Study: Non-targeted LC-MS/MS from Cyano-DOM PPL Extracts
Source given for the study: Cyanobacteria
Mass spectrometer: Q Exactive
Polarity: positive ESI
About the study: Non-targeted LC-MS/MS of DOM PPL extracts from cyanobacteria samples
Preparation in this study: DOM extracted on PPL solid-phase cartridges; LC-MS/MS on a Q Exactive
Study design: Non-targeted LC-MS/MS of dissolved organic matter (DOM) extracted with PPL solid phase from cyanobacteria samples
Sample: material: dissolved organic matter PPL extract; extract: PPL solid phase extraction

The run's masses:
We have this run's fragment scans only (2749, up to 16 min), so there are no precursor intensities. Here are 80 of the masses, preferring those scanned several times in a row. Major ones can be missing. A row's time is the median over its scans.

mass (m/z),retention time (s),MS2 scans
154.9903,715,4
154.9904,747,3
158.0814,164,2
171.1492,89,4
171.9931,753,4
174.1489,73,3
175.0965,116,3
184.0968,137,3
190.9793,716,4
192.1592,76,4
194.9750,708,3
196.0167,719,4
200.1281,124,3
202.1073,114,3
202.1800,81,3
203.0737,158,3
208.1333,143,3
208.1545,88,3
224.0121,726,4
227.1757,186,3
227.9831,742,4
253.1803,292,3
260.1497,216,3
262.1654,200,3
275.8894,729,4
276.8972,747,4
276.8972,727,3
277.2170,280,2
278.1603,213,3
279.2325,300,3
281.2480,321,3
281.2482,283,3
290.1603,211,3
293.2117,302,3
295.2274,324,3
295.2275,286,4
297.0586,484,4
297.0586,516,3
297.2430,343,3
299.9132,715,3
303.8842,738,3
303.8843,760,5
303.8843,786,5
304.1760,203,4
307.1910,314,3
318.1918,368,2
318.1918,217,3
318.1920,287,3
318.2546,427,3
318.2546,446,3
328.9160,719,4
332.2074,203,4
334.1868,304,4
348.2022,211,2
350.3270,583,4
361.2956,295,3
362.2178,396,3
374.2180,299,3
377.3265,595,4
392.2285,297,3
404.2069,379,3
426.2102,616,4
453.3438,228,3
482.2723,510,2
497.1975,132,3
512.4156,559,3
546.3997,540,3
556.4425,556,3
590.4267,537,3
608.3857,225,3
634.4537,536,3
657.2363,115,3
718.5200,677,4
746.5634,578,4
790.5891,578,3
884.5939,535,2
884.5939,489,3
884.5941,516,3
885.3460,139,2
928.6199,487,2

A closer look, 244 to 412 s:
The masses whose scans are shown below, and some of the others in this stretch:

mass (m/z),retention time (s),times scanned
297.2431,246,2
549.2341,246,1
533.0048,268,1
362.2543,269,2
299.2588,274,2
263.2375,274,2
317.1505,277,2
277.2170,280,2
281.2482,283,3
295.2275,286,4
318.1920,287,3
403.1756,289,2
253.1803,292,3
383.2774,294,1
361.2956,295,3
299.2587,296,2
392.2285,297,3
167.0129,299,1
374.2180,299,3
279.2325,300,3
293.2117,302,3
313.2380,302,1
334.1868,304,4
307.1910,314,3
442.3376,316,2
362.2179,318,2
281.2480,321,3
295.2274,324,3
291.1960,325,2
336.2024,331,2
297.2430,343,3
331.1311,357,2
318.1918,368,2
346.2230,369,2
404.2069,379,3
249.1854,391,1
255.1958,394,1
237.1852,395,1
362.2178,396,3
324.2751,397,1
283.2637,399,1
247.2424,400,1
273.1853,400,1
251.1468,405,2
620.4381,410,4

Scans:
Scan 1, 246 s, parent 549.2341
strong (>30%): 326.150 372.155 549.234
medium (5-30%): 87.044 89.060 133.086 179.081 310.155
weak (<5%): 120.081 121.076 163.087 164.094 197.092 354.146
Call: Low-mass fragments fit 89.060 C4H9O2+, 87.044 C4H7O2+. Often a marker: 89.060 (polyethylene glycol unit); isomers are possible.

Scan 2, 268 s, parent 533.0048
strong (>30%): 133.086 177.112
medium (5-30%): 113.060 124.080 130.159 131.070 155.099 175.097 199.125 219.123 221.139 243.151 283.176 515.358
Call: Low-mass fragments fit 130.159 C8H20N+, 113.060 C6H9O2+.

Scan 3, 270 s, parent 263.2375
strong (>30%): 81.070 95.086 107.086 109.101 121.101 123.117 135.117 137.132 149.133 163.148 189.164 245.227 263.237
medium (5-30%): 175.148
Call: The ion is C18H31O+. Likely class: Fatty Acyls.
Fragment ions:
81.070: C6H9+
95.086: C7H11+
107.086: C8H11+
109.101: C8H13+
121.101: C9H13+
123.117: C9H15+
135.117: C10H15+
137.132: C10H17+
149.133: C11H17+
163.148: C12H19+
175.148: C13H19+ (loss of C5H12O)
189.164: C14H21+ (loss of C4H10O)
245.227: C18H29+ (loss of H2O)
263.237: precursor

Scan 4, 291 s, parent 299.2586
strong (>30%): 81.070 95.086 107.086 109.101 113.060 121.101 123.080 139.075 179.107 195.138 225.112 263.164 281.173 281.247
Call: Precursor loses H2O to 281.247. Low-mass fragments fit 113.060 C6H9O2+, 109.101 C8H13+, 95.086 C7H11+, 81.070 C6H9+.

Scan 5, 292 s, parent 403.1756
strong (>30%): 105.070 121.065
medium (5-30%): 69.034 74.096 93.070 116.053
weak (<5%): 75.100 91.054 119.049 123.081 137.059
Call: C22H27O7+; most likely C22H26O7 as [M+H]+. No structure assigned.
Fragment ions:
69.034: C4H5O+
93.070: C7H9+
105.070: C8H9+
119.049: C8H7O+
121.065: C8H9O+

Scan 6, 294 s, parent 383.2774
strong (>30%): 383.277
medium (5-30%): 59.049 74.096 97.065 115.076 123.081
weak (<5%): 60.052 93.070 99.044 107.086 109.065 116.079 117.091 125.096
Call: Low-mass fragments fit 123.081 C8H11O+, 117.091 C6H13O2+, 115.076 C6H11O2+, 109.065 C7H9O+, 107.086 C8H11+, 99.044 C5H7O2+, 97.065 C6H9O+, 93.070 C7H9+, 74.096 C4H12N+, 59.049 C3H7O+.

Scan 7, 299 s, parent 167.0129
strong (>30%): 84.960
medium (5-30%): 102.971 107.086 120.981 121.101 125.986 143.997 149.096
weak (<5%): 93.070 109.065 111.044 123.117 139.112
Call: Likely calcium adduct ion: CaC5H7N2O2+.

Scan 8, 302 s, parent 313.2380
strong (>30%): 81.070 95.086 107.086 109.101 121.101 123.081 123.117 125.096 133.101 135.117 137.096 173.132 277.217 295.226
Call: The ion is C18H33O4+. This scan alone may not settle the call.
Fragment ions:
81.070: C6H9+
95.086: C7H11+
107.086: C8H11+
109.101: C8H13+
121.101: C9H13+
123.081: C8H11O+
123.117: C9H15+
125.096: C8H13O+
133.101: C10H13+
135.117: C10H15+
137.096: C9H13O+
277.217: C18H29O2+ (loss of 2 H2O)
295.226: C18H31O3+ (loss of H2O)

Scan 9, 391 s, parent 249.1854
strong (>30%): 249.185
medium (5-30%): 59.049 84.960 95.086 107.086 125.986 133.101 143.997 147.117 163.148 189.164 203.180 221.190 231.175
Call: The ion is C16H25O2+.
Fragment ions:
59.049: C3H7O+
95.086: C7H11+
107.086: C8H11+
133.101: C10H13+
147.117: C11H15+
163.148: C12H19+ (loss of C4H6O2)
189.164: C14H21+ (loss of C2H4O2)
203.180: C15H23+ (loss of CH2O2)
221.190: C15H25O+ (loss of CO)
231.175: C16H23O+ (loss of H2O)
249.185: precursor

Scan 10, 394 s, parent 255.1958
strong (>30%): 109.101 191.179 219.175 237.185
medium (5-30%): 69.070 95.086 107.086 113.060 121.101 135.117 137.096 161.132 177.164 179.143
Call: The ion is C15H27O3+.
Fragment ions:
69.070: C5H9+
95.086: C7H11+
107.086: C8H11+
109.101: C8H13+
113.060: C6H9O2+
121.101: C9H13+
135.117: C10H15+
137.096: C9H13O+
161.132: C12H17+
177.164: C13H21+ (loss of C2H6O3)
179.143: C12H19O+ (loss of C3H8O2)
191.179: C14H23+ (loss of CH2O2 + H2O)
219.175: C15H23O+ (loss of 2 H2O)
237.185: C15H25O2+ (loss of H2O)

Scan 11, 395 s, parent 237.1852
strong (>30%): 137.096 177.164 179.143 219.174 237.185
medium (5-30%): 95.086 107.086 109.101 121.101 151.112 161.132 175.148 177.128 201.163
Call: The ion is C15H25O2+. Likely class: Prenol lipids.
Fragment ions:
95.086: C7H11+
107.086: C8H11+
109.101: C8H13+
121.101: C9H13+
137.096: C9H13O+
151.112: C10H15O+ (loss of C5H10O)
161.132: C12H17+ (loss of C3H8O2)
175.148: C13H19+ (loss of C2H6O2)
177.128: C12H17O+ (loss of C3H8O)
177.164: C13H21+ (loss of C2H4O2)
179.143: C12H19O+ (loss of C3H6O)
201.163: C15H21+ (loss of 2 H2O)
219.174: C15H23O+ (loss of H2O)
237.185: precursor

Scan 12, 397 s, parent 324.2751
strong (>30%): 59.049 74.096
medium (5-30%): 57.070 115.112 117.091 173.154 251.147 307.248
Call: The ion is C16H38NO5+. Likely class: Organooxygen compounds.
Fragment ions:
57.070: C4H9+
59.049: C3H7O+
115.112: C7H15O+
117.091: C6H13O2+
173.154: C10H21O2+
307.248: C16H35O5+ (loss of NH3)

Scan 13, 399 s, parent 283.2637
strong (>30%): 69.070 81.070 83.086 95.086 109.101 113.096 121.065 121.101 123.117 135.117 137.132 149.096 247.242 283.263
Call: C18H35O2+; most likely C18H34O2 as [M+H]+. No structure assigned.
Fragment ions:
69.070: C5H9+
81.070: C6H9+
83.086: C6H11+
95.086: C7H11+
109.101: C8H13+
113.096: C7H13O+
121.101: C9H13+
123.117: C9H15+
135.117: C10H15+
137.132: C10H17+
247.242: C18H31+ (loss of 2 H2O)
283.263: precursor

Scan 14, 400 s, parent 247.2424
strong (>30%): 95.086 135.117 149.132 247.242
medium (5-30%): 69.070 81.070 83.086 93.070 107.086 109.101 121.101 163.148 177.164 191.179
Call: Comes out with scan 13, and together they fit one molecule, C18H34O2, as [M+H]+ there and [M+H-2H2O]+ here. So this ion is probably C18H31+.
Fragment ions:
69.070: C5H9+
81.070: C6H9+
83.086: C6H11+
93.070: C7H9+
95.086: C7H11+
107.086: C8H11+
109.101: C8H13+
121.101: C9H13+
135.117: C10H15+
149.132: C11H17+ (loss of C7H14)
163.148: C12H19+ (loss of C6H12)
177.164: C13H21+ (loss of C5H10)
191.179: C14H23+ (loss of C4H8)
247.242: precursor

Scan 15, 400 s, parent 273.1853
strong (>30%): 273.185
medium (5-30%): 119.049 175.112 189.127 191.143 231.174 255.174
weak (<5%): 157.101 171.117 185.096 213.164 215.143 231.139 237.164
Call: The ion is C18H25O2+.
Fragment ions:
119.049: C8H7O+
157.101: C12H13+
171.117: C13H15+
175.112: C12H15O+ (loss of C6H10O)
185.096: C13H13O+ (loss of C5H12O)
189.127: C13H17O+ (loss of C5H8O)
191.143: C13H19O+ (loss of C5H6O)
213.164: C16H21+ (loss of C2H4O2)
215.143: C15H19O+ (loss of C3H6O)
231.174: C16H23O+ (loss of C2H2O)
237.164: C18H21+ (loss of 2 H2O)
255.174: C18H23O+ (loss of H2O)
273.185: precursor

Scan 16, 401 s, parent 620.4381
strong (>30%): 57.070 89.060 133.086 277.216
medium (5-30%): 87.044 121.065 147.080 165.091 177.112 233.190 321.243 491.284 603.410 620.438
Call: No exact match. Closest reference: Nonoxynol-9, CCCCCCCCCc1ccc(OCCOCCOCCOCCOCCOCCOCCOCCOCCO)cc1 ([M+NH4]+ 634.4525), shifted by -14.0157 (-CH2). 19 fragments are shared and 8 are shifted. That gives C32H58O10 ([M+NH4]+). Most simply one CH2 fewer (demethylated form or lower homolog), position undetermined. The formula is firmer than the structure.
Fragment ions:
57.070: C4H9+
87.044: C4H7O2+
89.060: C4H9O2+
121.065: C8H9O+
133.086: C6H13O3+
147.080: C10H11O+
165.091: C10H13O2+
177.112: C8H17O4+
233.190: C16H25O+
277.216: C18H29O2+
321.243: C20H33O3+
491.284: C24H43O10+
603.410: C32H59O10+ (loss of NH3)
620.438: precursor

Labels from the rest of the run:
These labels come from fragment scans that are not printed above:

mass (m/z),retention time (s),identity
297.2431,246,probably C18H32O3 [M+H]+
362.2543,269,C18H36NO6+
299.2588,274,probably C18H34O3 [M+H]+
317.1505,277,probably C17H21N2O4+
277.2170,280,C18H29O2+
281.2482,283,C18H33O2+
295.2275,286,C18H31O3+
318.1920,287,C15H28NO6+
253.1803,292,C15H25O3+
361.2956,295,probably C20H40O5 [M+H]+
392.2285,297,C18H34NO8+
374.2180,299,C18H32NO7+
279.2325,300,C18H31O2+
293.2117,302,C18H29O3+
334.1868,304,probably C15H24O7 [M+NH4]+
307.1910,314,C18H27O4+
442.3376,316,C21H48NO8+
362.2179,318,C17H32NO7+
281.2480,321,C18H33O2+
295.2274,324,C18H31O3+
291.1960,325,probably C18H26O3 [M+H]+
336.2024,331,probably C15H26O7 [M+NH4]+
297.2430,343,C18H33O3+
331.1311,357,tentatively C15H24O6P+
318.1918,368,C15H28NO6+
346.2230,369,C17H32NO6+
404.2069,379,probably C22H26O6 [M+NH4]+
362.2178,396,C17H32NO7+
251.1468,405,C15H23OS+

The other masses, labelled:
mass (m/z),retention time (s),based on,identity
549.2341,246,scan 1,not assigned
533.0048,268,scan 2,not assigned
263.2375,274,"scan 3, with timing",probably [M+H-2H2O]+ of the molecule that gives 299.2588 (C18H34O3)
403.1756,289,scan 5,probably C22H26O7 [M+H]+
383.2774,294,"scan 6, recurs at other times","not assigned (perhaps background, or a peak's tail)"
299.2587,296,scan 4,not assigned
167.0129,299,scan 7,probably a calcium adduct ion
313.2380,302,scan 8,probably C18H33O4+
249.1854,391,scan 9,C16H25O2+
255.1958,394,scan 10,C15H27O3+
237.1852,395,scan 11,C15H25O2+
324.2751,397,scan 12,C16H38NO5+
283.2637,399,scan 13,probably C18H34O2 [M+H]+
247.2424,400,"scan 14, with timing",probably [M+H-2H2O]+ of the molecule that gives 283.2637 (C18H34O2)
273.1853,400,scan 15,C18H25O2+
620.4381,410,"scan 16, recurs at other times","probably C32H58O10 [M+NH4]+ (perhaps background, or a peak's tail)"

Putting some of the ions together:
- At 274 s, 2 masses probably come from one molecule, C18H34O3: 299.2588 [M+H]+ and 263.2375 [M+H-2H2O]+.
- At 399 s, 2 masses probably come from one molecule, C18H34O2: 283.2637 [M+H]+ and 247.2424 [M+H-2H2O]+.